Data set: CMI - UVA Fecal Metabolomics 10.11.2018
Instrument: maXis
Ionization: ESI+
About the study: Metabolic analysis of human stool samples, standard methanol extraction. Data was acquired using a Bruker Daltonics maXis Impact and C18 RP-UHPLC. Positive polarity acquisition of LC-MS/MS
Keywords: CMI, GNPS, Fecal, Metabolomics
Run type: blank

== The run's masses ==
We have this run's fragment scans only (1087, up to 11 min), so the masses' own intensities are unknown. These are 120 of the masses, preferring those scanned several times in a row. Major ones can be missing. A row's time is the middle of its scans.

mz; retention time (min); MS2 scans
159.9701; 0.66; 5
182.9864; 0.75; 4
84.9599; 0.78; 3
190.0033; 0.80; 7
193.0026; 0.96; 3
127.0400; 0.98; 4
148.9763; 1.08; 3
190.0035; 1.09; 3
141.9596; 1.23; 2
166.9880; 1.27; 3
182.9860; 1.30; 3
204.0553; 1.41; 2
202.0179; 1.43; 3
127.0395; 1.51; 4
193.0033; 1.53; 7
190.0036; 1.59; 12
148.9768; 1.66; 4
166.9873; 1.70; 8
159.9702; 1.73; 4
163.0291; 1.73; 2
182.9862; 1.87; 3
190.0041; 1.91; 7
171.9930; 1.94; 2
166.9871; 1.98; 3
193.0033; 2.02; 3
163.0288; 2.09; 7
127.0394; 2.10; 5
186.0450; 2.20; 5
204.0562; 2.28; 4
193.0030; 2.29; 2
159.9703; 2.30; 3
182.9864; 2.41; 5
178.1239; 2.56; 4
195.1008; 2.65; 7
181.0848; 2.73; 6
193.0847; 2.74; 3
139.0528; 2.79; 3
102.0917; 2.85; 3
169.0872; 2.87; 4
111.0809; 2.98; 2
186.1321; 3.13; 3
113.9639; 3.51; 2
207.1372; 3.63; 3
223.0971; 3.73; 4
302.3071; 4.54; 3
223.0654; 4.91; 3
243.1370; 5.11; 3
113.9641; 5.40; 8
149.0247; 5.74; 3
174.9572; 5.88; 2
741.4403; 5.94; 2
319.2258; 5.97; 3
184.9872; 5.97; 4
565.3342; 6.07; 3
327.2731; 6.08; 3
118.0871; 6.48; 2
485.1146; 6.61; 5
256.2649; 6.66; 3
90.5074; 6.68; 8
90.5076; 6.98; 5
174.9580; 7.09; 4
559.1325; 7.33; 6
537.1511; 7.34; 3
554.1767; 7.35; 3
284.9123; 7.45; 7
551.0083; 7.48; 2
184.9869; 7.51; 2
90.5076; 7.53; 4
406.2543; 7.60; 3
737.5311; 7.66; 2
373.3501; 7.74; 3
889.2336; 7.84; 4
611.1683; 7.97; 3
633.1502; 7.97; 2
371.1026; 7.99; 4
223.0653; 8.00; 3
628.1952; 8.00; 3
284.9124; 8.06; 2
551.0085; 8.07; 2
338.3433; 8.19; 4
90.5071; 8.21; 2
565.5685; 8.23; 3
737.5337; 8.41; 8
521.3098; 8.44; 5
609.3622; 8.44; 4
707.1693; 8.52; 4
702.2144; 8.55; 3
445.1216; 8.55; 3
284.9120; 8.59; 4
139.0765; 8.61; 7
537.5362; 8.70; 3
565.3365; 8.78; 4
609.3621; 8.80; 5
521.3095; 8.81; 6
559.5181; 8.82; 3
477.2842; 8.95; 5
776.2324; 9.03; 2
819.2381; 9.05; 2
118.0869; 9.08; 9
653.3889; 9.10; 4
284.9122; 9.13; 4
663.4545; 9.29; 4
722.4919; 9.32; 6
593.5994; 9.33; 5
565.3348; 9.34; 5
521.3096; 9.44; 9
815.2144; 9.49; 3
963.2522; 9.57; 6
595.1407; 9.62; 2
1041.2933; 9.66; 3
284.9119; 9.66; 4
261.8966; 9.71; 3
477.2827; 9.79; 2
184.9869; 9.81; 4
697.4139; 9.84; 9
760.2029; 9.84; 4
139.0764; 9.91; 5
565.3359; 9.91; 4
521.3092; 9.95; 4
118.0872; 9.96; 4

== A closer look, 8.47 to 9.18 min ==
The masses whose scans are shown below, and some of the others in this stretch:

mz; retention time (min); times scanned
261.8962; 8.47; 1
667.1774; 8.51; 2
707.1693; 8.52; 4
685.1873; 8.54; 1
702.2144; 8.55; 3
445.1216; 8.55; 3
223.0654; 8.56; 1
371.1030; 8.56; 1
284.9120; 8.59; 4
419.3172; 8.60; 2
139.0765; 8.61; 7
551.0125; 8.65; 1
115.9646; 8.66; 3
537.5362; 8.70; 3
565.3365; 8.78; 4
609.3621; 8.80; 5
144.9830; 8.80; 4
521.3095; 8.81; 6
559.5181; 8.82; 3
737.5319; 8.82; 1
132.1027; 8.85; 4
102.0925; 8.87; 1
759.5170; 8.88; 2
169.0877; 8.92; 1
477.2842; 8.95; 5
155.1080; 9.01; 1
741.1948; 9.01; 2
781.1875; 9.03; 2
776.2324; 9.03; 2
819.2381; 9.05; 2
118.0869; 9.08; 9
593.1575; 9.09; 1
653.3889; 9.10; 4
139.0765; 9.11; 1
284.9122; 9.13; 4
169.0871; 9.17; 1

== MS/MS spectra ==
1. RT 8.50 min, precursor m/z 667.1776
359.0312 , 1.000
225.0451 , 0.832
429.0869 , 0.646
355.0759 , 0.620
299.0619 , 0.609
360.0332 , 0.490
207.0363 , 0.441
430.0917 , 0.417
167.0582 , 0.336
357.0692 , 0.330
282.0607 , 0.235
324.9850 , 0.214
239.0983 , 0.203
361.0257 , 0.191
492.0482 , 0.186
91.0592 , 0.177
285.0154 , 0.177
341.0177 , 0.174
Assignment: Reads as siloxane background ion. A better scan would help confirm this.

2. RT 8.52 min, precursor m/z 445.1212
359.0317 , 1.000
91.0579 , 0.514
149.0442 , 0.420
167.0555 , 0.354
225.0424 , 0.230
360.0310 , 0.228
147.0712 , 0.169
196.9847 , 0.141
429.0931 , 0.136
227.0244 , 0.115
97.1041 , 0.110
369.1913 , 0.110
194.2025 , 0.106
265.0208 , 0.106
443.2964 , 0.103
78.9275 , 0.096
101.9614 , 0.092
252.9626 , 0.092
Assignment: Tentative composition C20H26KN2O5S+.

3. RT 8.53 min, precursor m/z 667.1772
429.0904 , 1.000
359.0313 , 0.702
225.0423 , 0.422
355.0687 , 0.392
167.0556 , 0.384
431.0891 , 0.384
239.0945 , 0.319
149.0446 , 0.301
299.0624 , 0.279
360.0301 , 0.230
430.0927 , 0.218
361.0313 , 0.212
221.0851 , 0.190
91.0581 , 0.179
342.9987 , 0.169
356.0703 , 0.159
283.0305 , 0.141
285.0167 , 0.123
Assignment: Reads as siloxane background ion.

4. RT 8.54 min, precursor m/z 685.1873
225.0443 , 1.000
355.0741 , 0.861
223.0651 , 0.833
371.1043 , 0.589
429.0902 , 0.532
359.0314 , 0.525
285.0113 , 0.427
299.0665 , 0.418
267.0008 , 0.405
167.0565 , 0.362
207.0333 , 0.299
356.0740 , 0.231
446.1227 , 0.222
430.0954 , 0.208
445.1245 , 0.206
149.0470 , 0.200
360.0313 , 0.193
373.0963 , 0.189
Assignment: Reads as siloxane background ion.

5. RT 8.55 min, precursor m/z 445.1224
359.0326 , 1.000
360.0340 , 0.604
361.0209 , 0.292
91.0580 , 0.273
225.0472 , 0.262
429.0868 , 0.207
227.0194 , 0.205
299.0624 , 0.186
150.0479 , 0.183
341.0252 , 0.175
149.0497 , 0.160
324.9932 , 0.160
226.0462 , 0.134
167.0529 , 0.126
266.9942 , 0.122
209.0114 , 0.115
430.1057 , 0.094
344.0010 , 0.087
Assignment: Losses from the precursor: C6H10O4 to 299.0624. No formula scored well. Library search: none.

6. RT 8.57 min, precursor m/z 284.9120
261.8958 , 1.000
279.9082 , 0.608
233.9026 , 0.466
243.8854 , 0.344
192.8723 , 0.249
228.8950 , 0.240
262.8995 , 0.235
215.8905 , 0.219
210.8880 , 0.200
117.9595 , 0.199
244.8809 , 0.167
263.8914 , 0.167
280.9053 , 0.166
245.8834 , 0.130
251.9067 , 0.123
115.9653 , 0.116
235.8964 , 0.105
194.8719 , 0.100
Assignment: Reads as inorganic or metal-containing ion. A better scan would help confirm this.

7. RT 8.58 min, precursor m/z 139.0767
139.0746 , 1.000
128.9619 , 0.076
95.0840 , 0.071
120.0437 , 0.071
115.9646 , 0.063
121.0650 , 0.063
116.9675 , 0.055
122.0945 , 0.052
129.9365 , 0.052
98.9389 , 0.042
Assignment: Tentative composition C8H11O2+. A better scan would help confirm this.

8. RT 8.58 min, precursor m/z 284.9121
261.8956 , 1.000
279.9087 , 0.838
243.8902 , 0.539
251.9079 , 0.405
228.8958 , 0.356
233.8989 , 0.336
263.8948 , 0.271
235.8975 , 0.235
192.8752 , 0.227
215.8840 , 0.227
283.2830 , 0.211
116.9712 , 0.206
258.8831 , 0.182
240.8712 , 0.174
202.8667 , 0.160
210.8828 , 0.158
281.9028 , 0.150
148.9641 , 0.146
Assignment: Reads as inorganic or metal-containing ion. A better scan would help confirm this.

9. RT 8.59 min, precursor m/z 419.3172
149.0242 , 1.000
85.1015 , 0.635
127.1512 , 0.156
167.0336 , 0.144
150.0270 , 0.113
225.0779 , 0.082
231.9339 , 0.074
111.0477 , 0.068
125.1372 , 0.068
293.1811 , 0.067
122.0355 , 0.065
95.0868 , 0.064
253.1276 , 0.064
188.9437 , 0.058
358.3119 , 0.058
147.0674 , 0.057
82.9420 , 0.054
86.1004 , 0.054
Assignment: Likely formula C26H42O4 ([M+H]+, ion C26H43O4+). Class: Benzene and substituted derivatives.
Possible structures for C26H42O4 [M+H]+ (probability):
Diisononyl phthalate, CC(C)CCCCCCOC(=O)c1ccccc1C(=O)OCCCCCCC(C)C: 10%
Di(2,6-dimethyl-4-heptyl) phthalate, CC(C)CC(CC(C)C)OC(=O)c1ccccc1C(=O)OC(CC(C)C)CC(C)C: 10%
Dinonyl phthalate, CCCCCCCCCOC(=O)c1ccccc1C(=O)OCCCCCCCCC: 3%
Octyl decyl phthalate, CCCCCCCCCCOC(=O)c1ccccc1C(=O)OCCCCCCCC: 3%
not listed: 74%
Fragment ions:
167.0336 = C8H7O4+
149.0242 = C8H5O3+
95.0868 = C7H11+
85.1015 = C6H13+

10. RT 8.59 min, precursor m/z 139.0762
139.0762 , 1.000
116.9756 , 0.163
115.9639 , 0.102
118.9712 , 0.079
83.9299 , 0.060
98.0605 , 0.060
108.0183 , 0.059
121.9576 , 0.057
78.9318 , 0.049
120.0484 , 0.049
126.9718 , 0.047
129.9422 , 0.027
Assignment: Tentative composition C8H11O2+. A better scan would help confirm this.

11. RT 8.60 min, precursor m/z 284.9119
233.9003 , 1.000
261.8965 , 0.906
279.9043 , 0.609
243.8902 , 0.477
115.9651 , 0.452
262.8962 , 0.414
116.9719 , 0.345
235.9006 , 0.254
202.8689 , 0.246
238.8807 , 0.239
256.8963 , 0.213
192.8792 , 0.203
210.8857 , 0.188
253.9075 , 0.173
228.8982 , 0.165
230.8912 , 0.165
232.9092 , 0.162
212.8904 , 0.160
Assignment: Reads as inorganic or metal-containing ion. A better scan would help confirm this.

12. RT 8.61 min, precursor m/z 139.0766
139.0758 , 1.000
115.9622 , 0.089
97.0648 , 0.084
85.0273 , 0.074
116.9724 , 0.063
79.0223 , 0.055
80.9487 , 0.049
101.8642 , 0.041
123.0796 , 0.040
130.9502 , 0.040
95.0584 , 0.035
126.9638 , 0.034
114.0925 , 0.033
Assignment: The ion is C8H11O2+. A better scan would help confirm this.

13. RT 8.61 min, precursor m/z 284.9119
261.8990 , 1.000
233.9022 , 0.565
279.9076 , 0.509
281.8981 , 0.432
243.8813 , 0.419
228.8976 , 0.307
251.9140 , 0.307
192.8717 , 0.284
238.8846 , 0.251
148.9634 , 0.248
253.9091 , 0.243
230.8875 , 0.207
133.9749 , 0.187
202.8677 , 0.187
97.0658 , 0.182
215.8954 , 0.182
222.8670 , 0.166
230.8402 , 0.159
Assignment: Reads as inorganic or metal-containing ion. A better scan would help confirm this.

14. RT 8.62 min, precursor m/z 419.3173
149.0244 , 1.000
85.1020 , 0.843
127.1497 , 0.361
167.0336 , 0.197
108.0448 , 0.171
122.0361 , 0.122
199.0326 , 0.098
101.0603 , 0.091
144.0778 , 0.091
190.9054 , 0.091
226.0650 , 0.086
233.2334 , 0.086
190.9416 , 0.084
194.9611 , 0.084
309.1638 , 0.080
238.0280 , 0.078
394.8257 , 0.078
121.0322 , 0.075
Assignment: Likely formula C26H42O4 ([M+H]+, ion C26H43O4+). Class: Benzene and substituted derivatives.
Possible structures for C26H42O4 [M+H]+ (probability):
Diisononyl phthalate, CC(C)CCCCCCOC(=O)c1ccccc1C(=O)OCCCCCCC(C)C: 10%
Octyl decyl phthalate, CCCCCCCCCCOC(=O)c1ccccc1C(=O)OCCCCCCCC: 6%
bis(4,5-dimethylheptyl) benzene-1,2-dicarboxylate, CCC(C)C(C)CCCOC(=O)c1ccccc1C(=O)OCCCC(C)C(C)CC: 3%
bis(2-ethylheptyl) benzene-1,2-dicarboxylate, CCCCCC(CC)COC(=O)c1ccccc1C(=O)OCC(CC)CCCCC: 3%
not listed: 78%
Fragment ions:
167.0336 = C8H7O4+
149.0244 = C8H5O3+
122.0361 = C7H6O2+•
101.0603 = C5H9O2+
85.1020 = C6H13+

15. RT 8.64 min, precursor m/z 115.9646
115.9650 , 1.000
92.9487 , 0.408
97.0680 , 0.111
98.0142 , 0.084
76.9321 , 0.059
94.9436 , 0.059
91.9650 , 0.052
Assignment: Reads as inorganic or metal-containing ion.

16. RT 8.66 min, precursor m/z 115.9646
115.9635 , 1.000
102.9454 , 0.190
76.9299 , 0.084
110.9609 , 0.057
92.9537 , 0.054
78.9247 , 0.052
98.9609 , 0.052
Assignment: Reads as inorganic or metal-containing ion. A better scan would help confirm this.

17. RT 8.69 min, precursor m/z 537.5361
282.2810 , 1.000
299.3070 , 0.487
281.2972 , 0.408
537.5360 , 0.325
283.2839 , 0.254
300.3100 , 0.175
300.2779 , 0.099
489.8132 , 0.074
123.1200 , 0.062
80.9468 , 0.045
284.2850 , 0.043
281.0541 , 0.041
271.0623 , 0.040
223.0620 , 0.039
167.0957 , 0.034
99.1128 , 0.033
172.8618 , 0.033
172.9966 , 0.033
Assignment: [M+H]+ of C34H68N2O2; a weak lead is N-[2-(hexadecanoylamino)ethyl]hexadecanamide, CCCCCCCCCCCCCCCC(=O)NCCNC(=O)CCCCCCCCCCCCCCC or something close to it. Class: Fatty Acyls.
Fragment ions:
537.5360 = precursor
299.3070 = C18H39N2O+
282.2810 = C18H36NO+
281.2972 = C18H37N2+

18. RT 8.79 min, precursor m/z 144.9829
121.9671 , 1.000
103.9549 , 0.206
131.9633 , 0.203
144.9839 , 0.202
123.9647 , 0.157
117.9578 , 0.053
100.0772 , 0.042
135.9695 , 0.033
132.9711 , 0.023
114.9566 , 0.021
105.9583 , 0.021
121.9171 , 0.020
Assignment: Reads as inorganic or metal-containing ion.

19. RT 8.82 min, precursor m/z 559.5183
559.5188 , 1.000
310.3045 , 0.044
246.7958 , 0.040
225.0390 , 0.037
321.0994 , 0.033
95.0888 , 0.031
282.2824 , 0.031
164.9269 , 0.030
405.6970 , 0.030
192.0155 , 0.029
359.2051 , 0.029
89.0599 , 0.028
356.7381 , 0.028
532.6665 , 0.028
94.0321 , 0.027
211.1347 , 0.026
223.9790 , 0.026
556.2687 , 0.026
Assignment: Tentative composition C34H68N2NaO2+. Another ion of the same compound would help confirm this.

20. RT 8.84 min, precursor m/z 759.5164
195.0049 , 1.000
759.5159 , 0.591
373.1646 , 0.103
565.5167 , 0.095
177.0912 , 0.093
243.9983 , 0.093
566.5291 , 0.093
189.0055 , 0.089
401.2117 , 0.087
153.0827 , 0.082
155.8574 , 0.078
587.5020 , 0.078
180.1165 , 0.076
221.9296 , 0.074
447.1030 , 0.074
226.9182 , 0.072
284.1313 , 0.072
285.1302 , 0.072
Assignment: Likely formula C39H77O10P ([M+Na]+, ion C39H77NaO10P+). Class: Glycerophospholipids.
Fragment ions:
759.5159 = precursor
285.1302 = C12H22NaO6+
177.0912 = C11H13O2+

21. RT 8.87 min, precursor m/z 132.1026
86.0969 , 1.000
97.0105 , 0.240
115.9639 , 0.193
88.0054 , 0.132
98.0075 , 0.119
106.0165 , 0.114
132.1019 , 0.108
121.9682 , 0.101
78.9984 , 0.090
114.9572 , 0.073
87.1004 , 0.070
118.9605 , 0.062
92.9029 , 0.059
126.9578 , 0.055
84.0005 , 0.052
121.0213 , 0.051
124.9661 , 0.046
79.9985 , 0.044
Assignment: [M+H]+ of C6H13NO2; a weak lead is Leucine, CC(C)CC(N)C(=O)O or something close to it. Class: Carboxylic acids and derivatives. A better scan would help confirm this.
Fragment ions:
132.1019 = precursor
86.0969 = C5H12N+ (loss of CH2O2)

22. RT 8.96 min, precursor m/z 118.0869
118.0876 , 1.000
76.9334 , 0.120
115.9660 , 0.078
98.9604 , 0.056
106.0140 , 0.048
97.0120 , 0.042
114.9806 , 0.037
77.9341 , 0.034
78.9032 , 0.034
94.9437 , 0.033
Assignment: Tentative composition C5H12NO2+.

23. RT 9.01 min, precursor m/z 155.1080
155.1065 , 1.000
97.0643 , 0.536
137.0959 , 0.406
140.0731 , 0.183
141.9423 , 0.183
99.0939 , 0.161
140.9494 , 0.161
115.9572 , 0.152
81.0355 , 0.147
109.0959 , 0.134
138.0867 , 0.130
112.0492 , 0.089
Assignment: Tentative composition C9H15O2+.

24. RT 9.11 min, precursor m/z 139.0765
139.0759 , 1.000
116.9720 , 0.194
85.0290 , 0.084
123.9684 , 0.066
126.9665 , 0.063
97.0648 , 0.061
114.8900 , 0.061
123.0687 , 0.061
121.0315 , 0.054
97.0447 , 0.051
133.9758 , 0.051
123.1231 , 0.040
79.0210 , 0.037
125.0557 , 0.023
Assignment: The ion is C8H11O2+. A better scan would help confirm this.

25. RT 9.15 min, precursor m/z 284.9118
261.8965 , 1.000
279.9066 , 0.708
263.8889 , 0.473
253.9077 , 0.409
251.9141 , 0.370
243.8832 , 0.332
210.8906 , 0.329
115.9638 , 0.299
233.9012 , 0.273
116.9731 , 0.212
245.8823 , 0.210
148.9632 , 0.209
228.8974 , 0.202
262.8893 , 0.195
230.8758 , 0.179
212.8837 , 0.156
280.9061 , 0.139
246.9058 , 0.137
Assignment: Reads as inorganic or metal-containing ion.

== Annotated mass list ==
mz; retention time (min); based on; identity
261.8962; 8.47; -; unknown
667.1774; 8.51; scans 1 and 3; probably a siloxane background ion
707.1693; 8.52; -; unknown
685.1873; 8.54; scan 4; probably a siloxane background ion
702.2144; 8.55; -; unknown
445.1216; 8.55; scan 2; tentatively C20H26KN2O5S+
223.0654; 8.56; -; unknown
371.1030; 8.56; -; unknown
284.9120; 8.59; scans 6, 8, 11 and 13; probably an inorganic or metal-containing ion
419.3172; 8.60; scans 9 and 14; probably C26H42O4 [M+H]+
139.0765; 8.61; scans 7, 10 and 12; tentatively C8H11O2+
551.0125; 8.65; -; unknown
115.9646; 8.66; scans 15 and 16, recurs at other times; probably an inorganic or metal-containing ion (perhaps background, or a peak's tail)
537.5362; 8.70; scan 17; tentatively N-[2-(hexadecanoylamino)ethyl]hexadecanamide or an isomer, C34H68N2O2 [M+H]+, usually a lab contaminant
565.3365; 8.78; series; probably a PEG-type polymer or detergent, one of a series 44.026 Da apart in neutral mass
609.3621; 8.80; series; probably a PEG-type polymer or detergent, one of a series 44.026 Da apart in neutral mass
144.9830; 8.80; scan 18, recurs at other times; probably an inorganic or metal-containing ion (perhaps background, or a peak's tail)
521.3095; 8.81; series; probably a PEG-type polymer or detergent, one of a series 44.026 Da apart in neutral mass
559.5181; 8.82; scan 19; tentatively C34H68N2NaO2+
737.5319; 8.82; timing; probably [M+H]+ of the molecule that gives 759.5170 (C39H77O10P)
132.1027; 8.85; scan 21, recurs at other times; tentatively Leucine or an isomer, C6H13NO2 [M+H]+ (perhaps background, or a peak's tail)
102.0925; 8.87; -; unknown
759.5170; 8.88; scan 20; probably C39H77O10P [M+Na]+
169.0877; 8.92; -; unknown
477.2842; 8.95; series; probably a PEG-type polymer or detergent, one of a series 44.026 Da apart in neutral mass
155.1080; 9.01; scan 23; tentatively C9H15O2+
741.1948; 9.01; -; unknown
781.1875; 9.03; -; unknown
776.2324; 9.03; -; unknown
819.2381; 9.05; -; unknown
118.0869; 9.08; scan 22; tentatively C5H12NO2+
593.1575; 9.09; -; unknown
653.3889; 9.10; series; probably a PEG-type polymer or detergent, one of a series 44.026 Da apart in neutral mass
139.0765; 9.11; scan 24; probably C8H11O2+
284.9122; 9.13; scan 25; probably an inorganic or metal-containing ion
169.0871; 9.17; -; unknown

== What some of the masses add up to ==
- At 8.88 min, 2 masses probably come from one molecule, C39H77O10P: 759.5170 [M+Na]+ and 737.5319 [M+H]+.